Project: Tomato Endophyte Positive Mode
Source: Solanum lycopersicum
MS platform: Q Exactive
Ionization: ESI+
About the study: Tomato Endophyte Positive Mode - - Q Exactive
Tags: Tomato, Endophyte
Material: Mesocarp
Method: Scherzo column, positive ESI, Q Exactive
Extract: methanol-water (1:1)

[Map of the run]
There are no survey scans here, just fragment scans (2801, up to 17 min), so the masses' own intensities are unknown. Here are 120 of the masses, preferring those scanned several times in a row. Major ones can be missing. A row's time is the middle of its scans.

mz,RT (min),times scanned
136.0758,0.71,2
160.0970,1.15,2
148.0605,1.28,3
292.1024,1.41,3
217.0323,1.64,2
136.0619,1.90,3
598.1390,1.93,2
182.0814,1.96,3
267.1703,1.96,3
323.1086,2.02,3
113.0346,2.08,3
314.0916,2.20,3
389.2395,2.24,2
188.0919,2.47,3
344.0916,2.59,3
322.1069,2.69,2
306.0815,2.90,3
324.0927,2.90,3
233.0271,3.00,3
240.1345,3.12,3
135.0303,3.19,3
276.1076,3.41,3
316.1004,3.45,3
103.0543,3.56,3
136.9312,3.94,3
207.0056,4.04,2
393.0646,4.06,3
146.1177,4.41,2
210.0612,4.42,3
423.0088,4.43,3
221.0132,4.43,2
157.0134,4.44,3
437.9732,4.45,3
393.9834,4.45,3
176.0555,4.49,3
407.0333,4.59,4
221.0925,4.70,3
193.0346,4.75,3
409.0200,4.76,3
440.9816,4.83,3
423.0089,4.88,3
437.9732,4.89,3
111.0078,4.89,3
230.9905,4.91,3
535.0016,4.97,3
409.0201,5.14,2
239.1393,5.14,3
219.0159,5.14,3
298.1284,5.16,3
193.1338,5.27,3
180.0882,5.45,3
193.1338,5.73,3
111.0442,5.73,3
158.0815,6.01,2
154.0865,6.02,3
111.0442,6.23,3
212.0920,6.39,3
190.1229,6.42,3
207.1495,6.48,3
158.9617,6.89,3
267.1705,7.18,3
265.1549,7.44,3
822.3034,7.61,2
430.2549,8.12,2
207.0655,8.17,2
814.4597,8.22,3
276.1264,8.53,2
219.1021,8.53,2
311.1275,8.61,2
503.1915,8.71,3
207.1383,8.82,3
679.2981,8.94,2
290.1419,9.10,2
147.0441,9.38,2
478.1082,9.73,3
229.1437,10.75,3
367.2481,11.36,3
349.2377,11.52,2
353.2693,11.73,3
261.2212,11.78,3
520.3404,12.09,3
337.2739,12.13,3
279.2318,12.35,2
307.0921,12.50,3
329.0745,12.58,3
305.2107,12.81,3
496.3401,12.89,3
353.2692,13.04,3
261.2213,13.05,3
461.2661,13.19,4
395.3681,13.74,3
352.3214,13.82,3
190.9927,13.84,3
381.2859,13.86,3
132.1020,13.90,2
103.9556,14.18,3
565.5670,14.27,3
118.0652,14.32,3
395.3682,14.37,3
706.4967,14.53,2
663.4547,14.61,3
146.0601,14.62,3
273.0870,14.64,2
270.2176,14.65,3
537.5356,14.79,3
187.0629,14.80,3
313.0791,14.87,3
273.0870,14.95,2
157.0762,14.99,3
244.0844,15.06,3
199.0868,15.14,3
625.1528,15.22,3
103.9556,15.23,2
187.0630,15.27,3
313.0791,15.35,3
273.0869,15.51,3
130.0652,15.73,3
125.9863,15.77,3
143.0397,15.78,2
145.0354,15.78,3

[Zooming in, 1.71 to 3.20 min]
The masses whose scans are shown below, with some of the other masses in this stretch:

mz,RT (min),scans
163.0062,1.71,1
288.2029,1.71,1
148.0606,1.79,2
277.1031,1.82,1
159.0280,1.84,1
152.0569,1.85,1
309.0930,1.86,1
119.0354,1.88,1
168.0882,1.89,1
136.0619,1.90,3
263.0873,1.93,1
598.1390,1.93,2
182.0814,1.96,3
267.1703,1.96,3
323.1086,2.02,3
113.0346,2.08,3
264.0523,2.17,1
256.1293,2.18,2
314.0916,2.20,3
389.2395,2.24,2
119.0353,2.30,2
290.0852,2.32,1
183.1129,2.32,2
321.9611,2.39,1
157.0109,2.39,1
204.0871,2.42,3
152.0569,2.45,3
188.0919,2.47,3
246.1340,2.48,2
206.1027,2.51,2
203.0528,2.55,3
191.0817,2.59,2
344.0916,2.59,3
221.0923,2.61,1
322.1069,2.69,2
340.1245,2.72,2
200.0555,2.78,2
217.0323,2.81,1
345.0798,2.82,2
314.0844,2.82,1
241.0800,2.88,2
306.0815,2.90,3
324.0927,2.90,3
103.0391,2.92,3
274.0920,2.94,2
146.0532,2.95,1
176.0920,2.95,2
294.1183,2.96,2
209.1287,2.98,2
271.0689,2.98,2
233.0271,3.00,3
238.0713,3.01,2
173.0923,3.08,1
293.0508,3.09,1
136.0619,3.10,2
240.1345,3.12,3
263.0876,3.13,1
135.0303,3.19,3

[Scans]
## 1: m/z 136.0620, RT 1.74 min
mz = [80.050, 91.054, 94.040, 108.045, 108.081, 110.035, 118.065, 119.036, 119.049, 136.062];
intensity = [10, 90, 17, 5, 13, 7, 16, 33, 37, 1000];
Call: The ion is C5H6N5+.

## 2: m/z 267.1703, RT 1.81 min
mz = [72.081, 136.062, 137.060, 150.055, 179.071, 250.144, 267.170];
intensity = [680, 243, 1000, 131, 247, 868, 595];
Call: [M+H]+ of C14H22N2O3; a weak lead is COc1cc(CCC(=O)NCCCCN)ccc1O or something close to it. Estimated probability 0.53. Likely class: Phenols.
Chance of each structure for C14H22N2O3 [M+H]+: COc1cc(CCC(=O)NCCCCN)ccc1O: 0.45; something else: 0.55
Assigned peaks: 72.081: C4H10N+; 137.060: C8H9O2+; 150.055: C8H8NO2+; 179.071: C10H11O3+; 250.144: C14H20NO3+; 267.170: C14H23N2O3+ precursor

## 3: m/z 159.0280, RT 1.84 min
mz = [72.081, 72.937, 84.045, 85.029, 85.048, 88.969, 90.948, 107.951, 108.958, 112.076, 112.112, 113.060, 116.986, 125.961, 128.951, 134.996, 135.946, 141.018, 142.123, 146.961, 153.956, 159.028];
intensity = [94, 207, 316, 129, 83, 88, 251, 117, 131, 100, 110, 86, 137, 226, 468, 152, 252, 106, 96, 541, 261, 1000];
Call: Likely inorganic or metal-containing ion. Estimated probability 0.80.

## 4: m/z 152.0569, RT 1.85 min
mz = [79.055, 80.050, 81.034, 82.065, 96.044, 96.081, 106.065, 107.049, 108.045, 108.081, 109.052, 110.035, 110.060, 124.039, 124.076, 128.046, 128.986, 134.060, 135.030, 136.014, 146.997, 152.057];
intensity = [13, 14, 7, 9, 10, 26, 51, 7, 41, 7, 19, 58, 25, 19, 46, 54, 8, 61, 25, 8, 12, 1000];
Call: The ion is C5H6N5O+.

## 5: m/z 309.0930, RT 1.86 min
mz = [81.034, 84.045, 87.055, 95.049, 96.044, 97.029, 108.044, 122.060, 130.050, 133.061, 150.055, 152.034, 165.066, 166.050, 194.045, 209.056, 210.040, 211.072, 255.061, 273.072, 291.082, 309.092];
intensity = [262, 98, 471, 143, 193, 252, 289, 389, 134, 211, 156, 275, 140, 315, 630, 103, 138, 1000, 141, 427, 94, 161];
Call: Likely formula C10H16N2O9 ([M+H]+, ion C10H17N2O9+). Estimated probability 0.72.
Chance of each structure for C10H16N2O9 [M+H]+: NC(=O)CC(NC(=O)C1OC(O)C(O)C(O)C1O)C(=O)O (in silico): 0.15; something else: 0.85
Assigned peaks: 81.034: C5H5O+; 84.045: C4H6NO+; 87.055: C3H7N2O+; 95.049: C6H7O+; 96.044: C5H6NO+; 97.029: C5H5O2+; 108.044: C6H6NO+; 122.060: C7H8NO+; 130.050: C5H8NO3+; 133.061: C4H9N2O3+; 150.055: C8H8NO2+; 152.034: C7H6NO3+; 165.066: C8H9N2O2+; 166.050: C8H8NO3+; 194.045: C9H8NO4+; 209.056: C9H9N2O4+; 210.040: C9H8NO5+; 211.072: C9H11N2O4+; 255.061: C10H11N2O6+; 273.072: C10H13N2O7+; 291.082: C10H15N2O8+; 309.092: C10H17N2O9+ precursor

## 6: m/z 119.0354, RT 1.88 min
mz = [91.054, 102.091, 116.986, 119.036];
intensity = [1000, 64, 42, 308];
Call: The ion is C5H3N4+. This ion alone may not settle the call.

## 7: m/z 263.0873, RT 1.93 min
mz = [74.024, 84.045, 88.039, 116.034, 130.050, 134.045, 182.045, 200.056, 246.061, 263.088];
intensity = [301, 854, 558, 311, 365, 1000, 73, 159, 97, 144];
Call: Tentatively Glutamylaspartate, NC(CCC(=O)NC(CC(=O)O)C(=O)O)C(=O)O (C9H14N2O7, [M+H]+). Estimated probability 0.67. Likely class: Carboxylic acids and derivatives.
Chance of each structure for C9H14N2O7 [M+H]+: Glutamylaspartate, NC(CCC(=O)NC(CC(=O)O)C(=O)O)C(=O)O: 0.67; something else: 0.33
Assigned peaks: 74.024: C2H4NO2+; 84.045: C4H6NO+; 88.039: C3H6NO2+; 116.034: C4H6NO3+; 130.050: C5H8NO3+; 134.045: C4H8NO4+; 182.045: C8H8NO4+; 200.056: C8H10NO5+; 246.061: C9H12NO7+; 263.088: C9H15N2O7+ precursor

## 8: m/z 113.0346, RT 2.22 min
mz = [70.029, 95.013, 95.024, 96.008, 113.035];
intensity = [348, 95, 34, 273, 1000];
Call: Likely Uracil, O=c1cc[nH]c(=O)[nH]1 (C4H4N2O2, [M+H]+). Estimated probability 0.80. Likely class: Diazines.
Chance of each structure for C4H4N2O2 [M+H]+: Uracil, O=c1cc[nH]c(=O)[nH]1: 0.80; something else: 0.20
Assigned peaks: 70.029: C3H4NO+; 95.024: C4H3N2O+; 96.008: C4H2NO2+; 113.035: C4H5N2O2+ precursor

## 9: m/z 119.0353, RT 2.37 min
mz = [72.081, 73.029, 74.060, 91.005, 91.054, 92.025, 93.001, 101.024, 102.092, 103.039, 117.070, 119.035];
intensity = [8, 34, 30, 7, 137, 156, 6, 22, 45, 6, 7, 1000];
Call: The ion is C5H3N4+. This scan alone may not settle the call.

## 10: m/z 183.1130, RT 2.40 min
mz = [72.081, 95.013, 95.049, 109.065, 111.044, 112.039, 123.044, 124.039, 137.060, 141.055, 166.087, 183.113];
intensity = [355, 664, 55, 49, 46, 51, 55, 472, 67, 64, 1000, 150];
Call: Likely N-(4-aminobutyl)furan-2-carboxamide, NCCCCNC(=O)c1ccco1 (C9H14N2O2, [M+H]+). Estimated probability 0.75. Likely class: Furans.
Chance of each structure for C9H14N2O2 [M+H]+: N-(4-aminobutyl)furan-2-carboxamide, NCCCCNC(=O)c1ccco1: 0.75; something else: 0.25
Assigned peaks: 72.081: C4H10N+ (piece *CCCCN); 95.013: C5H3O2+ (piece *C(=O)c1ccco1); 95.049: C6H7O+; 109.065: C7H9O+; 111.044: C6H7O2+; 112.039: C5H6NO2+ (piece *NC(=O)c1ccco1); 123.044: C7H7O2+; 124.039: C6H6NO2+ (piece *CNC(=O)c1ccco1); 137.060: C8H9O2+; 166.087: C9H12NO2+; 183.113: C9H15N2O2+ precursor

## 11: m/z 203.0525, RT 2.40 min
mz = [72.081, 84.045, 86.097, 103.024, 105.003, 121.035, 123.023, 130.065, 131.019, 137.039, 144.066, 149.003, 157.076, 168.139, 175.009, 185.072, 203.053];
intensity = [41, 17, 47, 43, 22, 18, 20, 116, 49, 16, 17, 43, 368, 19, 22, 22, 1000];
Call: Fragments with one fitting formula: 157.076 C10H9N2+, 130.065 C9H8N+. Formula: undetermined. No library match.

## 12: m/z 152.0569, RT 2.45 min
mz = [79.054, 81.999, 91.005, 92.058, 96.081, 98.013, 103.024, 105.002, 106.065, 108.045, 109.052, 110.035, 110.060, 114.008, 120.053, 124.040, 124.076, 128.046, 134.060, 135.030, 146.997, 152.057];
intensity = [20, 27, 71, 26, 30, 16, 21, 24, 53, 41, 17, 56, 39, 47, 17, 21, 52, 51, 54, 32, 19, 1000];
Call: The ion is C5H6N5O+.

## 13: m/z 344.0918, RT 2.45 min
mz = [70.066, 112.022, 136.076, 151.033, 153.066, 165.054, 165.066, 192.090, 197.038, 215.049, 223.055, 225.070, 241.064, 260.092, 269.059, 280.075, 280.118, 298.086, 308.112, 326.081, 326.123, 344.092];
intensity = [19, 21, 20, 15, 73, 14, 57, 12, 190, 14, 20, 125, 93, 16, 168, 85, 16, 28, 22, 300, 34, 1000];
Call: Likely formula C13H17N3O6S ([M+H]+, ion C13H18N3O6S+). Estimated probability 0.72.
Assigned peaks: 70.066: C4H8N+; 112.022: C5H6NS+; 136.076: C8H10NO+; 151.033: C7H7N2S+; 153.066: C7H9N2O2+; 165.054: C9H9O3+; 165.066: C8H9N2O2+; 197.038: C8H9N2O2S+; 215.049: C8H11N2O3S+; 223.055: C10H11N2O2S+; 225.070: C10H13N2O2S+; 241.064: C10H13N2O3S+; 269.059: C11H13N2O4S+; 280.075: C12H14N3O3S+; 298.086: C12H16N3O4S+; 326.081: C13H16N3O5S+; 344.092: C13H18N3O6S+ precursor

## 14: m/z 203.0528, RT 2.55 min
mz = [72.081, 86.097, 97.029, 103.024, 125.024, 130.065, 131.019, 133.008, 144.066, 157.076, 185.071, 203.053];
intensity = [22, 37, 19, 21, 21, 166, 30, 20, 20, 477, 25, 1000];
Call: Tentative composition C6H12NaO6+.

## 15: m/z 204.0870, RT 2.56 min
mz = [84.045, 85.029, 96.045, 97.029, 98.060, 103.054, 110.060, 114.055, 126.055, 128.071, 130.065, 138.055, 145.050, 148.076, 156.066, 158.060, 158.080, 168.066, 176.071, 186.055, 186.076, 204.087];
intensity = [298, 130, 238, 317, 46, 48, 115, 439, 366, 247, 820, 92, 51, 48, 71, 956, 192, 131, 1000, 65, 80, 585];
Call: The ion is C8H14NO5+.

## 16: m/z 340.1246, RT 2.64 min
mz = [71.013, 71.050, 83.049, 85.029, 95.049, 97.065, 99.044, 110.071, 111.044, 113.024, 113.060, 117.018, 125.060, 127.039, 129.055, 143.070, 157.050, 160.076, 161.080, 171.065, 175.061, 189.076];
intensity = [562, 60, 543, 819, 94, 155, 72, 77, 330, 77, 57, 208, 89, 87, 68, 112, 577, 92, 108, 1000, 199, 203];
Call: Likely formula C12H18O10 ([M+NH4]+, ion C12H22NO10+). Estimated probability 0.76.
Chance of each structure for C12H18O10 [M+NH4]+: Lepidimoic acid, CC1OC(O)C(OC2OC(C(=O)O)=CC(O)C2O)C(O)C1O: 0.17; CC(O)C(O)C(O)C(C=O)OC1OC(C(=O)O)=CC(O)C1O: 0.03; something else: 0.80
Assigned peaks: 71.013: C3H3O2+; 71.050: C4H7O+; 83.049: C5H7O+; 85.029: C4H5O2+; 95.049: C6H7O+; 97.065: C6H9O+; 99.044: C5H7O2+; 111.044: C6H7O2+; 113.024: C5H5O3+; 113.060: C6H9O2+; 117.018: C4H5O4+; 125.060: C7H9O2+; 127.039: C6H7O3+; 129.055: C6H9O3+; 143.070: C7H11O3+; 157.050: C7H9O4+; 160.076: C10H10NO+; 171.065: C8H11O4+; 175.061: C7H11O5+; 189.076: C8H13O5+

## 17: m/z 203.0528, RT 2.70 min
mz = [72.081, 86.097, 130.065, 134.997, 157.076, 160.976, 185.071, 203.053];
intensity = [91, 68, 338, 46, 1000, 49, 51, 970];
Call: Tentative composition C6H12NaO6+.

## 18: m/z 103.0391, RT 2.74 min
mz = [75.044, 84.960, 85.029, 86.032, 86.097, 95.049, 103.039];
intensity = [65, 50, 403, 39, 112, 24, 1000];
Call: Neutral losses: H2O to 85.029, CO to 75.044. Fragments with one fitting formula: 85.029 C4H5O2+, 75.044 C3H7O2+. Formula: undetermined. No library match.

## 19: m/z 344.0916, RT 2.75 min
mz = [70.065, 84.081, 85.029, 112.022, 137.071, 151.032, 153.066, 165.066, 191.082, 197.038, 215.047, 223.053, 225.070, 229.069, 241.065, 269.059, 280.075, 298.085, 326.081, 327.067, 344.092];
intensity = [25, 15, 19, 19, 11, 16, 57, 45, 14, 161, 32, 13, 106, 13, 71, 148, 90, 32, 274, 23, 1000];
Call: Likely formula C13H17N3O6S ([M+H]+, ion C13H18N3O6S+). Estimated probability 0.72.
Assigned peaks: 70.065: C4H8N+; 84.081: C5H10N+; 85.029: C4H5O2+; 112.022: C5H6NS+; 137.071: C7H9N2O+; 151.032: C7H7N2S+; 153.066: C7H9N2O2+; 165.066: C8H9N2O2+; 191.082: C10H11N2O2+; 197.038: C8H9N2O2S+; 223.053: C10H11N2O2S+; 225.070: C10H13N2O2S+; 241.065: C10H13N2O3S+; 269.059: C11H13N2O4S+; 280.075: C12H14N3O3S+; 298.085: C12H16N3O4S+; 326.081: C13H16N3O5S+; 344.092: C13H18N3O6S+ precursor

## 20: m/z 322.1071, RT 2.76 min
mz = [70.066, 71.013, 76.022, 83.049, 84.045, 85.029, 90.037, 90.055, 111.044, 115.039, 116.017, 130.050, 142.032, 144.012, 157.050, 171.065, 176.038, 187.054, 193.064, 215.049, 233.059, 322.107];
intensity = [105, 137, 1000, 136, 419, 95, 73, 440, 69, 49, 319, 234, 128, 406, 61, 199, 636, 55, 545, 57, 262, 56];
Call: [M+H]+ of C11H19N3O6S; a weak lead is COC(=O)CNC(=O)C(CS)NC(=O)CCC(N)C(=O)O or something close to it. Estimated probability 0.61. Likely class: Carboxylic acids and derivatives.
Assigned peaks: 70.066: C4H8N+; 71.013: C3H3O2+; 76.022: C2H6NS+; 83.049: C5H7O+; 84.045: C4H6NO+; 85.029: C4H5O2+; 90.037: C3H8NS+; 90.055: C3H8NO2+; 111.044: C6H7O2+; 115.039: C5H7O3+; 116.017: C4H6NOS+; 130.050: C5H8NO3+; 142.032: C6H8NOS+; 144.012: C5H6NO2S+; 157.050: C7H9O4+; 171.065: C8H11O4+; 176.038: C6H10NO3S+; 187.054: C7H11N2O2S+; 193.064: C6H13N2O3S+; 215.049: C8H11N2O3S+; 233.059: C8H13N2O4S+; 322.107: C11H20N3O6S+ precursor

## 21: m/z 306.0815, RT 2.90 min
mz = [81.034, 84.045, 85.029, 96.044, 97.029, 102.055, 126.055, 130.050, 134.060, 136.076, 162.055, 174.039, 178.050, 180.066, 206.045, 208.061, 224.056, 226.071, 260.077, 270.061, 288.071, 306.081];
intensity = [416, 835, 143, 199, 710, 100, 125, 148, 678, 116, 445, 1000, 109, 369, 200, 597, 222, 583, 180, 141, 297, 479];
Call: Likely calcium adduct ion: CaC5H20N3O9+. Estimated probability 0.52.

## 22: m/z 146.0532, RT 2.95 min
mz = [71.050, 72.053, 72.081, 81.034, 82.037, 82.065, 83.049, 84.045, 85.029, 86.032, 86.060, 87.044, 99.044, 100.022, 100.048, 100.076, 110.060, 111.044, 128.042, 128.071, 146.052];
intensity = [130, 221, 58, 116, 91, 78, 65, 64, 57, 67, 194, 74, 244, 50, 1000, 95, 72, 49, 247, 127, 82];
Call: The ion is C6H9O4+. What was isolated is the M+1 isotope of that ion.

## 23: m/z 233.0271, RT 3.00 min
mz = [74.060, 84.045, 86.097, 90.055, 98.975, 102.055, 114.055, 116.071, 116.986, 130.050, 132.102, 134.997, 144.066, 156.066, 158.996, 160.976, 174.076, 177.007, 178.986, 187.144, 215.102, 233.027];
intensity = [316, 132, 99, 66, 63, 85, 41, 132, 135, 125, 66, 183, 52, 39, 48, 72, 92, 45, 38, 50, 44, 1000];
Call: Formula: undetermined. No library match.

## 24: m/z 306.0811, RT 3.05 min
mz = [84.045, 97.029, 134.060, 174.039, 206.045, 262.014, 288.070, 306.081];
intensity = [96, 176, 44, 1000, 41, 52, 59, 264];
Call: Likely formula C10H13N5O5 ([M+Na]+, ion C10H13N5NaO5+). Estimated probability 0.82.
Chance of each structure for C10H13N5O5 [M+Na]+: Guanosine, Nc1nc2c(ncn2C2OC(CO)C(O)C2O)c(=O)[nH]1: 0.32; something else: 0.68
Assigned peaks: 84.045: C4H6NO+; 97.029: C5H5O2+; 134.060: C8H8NO+; 174.039: C5H5N5NaO+; 288.070: C10H11N5NaO4+; 306.081: C10H13N5NaO5+ precursor

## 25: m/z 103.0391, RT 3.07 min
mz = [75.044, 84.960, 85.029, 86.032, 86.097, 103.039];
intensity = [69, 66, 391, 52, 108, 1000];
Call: Neutral losses: H2O to 85.029, CO to 75.044. Fragments with one fitting formula: 85.029 C4H5O2+, 75.044 C3H7O2+. Formula: undetermined. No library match.

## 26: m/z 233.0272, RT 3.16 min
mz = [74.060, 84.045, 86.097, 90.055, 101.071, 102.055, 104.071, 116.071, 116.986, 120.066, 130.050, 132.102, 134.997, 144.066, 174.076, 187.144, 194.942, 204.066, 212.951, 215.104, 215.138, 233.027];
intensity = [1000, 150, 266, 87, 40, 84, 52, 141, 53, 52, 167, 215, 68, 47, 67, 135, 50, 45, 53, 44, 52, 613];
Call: Formula: undetermined. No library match.

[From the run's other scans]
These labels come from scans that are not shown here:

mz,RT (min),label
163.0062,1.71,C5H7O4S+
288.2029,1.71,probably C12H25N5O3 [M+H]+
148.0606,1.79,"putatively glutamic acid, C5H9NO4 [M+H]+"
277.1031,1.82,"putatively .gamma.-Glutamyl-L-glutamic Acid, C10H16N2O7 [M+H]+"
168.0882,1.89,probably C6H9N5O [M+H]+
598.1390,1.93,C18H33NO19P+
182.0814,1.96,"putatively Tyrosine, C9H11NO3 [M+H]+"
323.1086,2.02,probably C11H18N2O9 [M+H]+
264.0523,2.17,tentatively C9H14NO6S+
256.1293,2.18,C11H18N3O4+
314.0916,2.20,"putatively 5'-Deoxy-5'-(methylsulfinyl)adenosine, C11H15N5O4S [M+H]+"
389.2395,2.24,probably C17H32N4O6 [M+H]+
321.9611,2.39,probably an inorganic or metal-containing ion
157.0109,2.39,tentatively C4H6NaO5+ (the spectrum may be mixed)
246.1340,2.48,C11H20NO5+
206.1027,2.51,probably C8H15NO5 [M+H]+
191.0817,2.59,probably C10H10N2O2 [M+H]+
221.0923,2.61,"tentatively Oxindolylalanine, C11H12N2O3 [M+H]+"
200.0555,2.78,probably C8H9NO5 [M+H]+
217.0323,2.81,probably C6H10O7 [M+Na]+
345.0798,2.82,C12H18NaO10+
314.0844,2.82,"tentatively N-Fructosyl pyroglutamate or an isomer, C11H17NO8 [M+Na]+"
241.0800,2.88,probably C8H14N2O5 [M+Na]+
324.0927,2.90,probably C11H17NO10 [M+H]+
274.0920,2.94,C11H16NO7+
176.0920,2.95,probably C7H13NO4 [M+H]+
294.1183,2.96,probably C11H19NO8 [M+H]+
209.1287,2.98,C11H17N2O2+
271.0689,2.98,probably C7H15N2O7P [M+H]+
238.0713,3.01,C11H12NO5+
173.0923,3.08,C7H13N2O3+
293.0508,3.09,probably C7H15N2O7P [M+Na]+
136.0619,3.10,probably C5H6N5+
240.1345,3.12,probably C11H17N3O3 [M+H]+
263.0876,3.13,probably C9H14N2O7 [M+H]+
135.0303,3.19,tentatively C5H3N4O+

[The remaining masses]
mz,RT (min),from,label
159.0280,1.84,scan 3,probably an inorganic or metal-containing ion
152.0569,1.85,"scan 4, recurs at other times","probably C5H6N5O+ (perhaps background, or a peak's tail)"
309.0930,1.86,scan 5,probably C10H16N2O9 [M+H]+
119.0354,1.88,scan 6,probably C5H3N4+
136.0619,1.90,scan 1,probably C5H6N5+
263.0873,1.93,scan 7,"tentatively Glutamylaspartate, C9H14N2O7 [M+H]+"
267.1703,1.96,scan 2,"tentatively COc1cc(CCC(=O)NCCCCN)ccc1O or an isomer, C14H22N2O3 [M+H]+"
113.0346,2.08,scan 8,"likely Uracil, C4H4N2O2 [M+H]+"
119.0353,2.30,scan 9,probably C5H3N4+
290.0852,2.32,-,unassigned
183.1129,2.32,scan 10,"likely N-(4-aminobutyl)furan-2-carboxamide, C9H14N2O2 [M+H]+"
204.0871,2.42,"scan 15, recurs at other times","probably C8H14NO5+ (perhaps background, or a peak's tail)"
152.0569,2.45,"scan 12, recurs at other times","probably C5H6N5O+ (perhaps background, or a peak's tail)"
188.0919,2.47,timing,probably [M+H-H2O]+ of the molecule that gives 206.1027 (C8H15NO5)
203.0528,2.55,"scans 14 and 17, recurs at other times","tentatively C6H12NaO6+ (perhaps background, or a peak's tail)"
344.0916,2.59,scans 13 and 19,probably C13H17N3O6S [M+H]+
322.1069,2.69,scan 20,"tentatively COC(=O)CNC(=O)C(CS)NC(=O)CCC(N)C(=O)O or an isomer, C11H19N3O6S [M+H]+"
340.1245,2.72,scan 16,probably C12H18O10 [M+NH4]+
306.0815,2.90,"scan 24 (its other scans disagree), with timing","probably C10H13N5O5 [M+Na]+, though it may just be [M+H-H2O]+ of the molecule that gives 324.0927 (C11H17NO10)"
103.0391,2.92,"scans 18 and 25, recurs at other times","unassigned (perhaps background, or a peak's tail)"
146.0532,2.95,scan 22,perhaps an isotope peak of C6H9O4+
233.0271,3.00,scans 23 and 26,unassigned

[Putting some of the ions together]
- At 2.51 min, 2 masses probably come from one molecule, C8H15NO5: 206.1027 [M+H]+ and 188.0919 [M+H-H2O]+.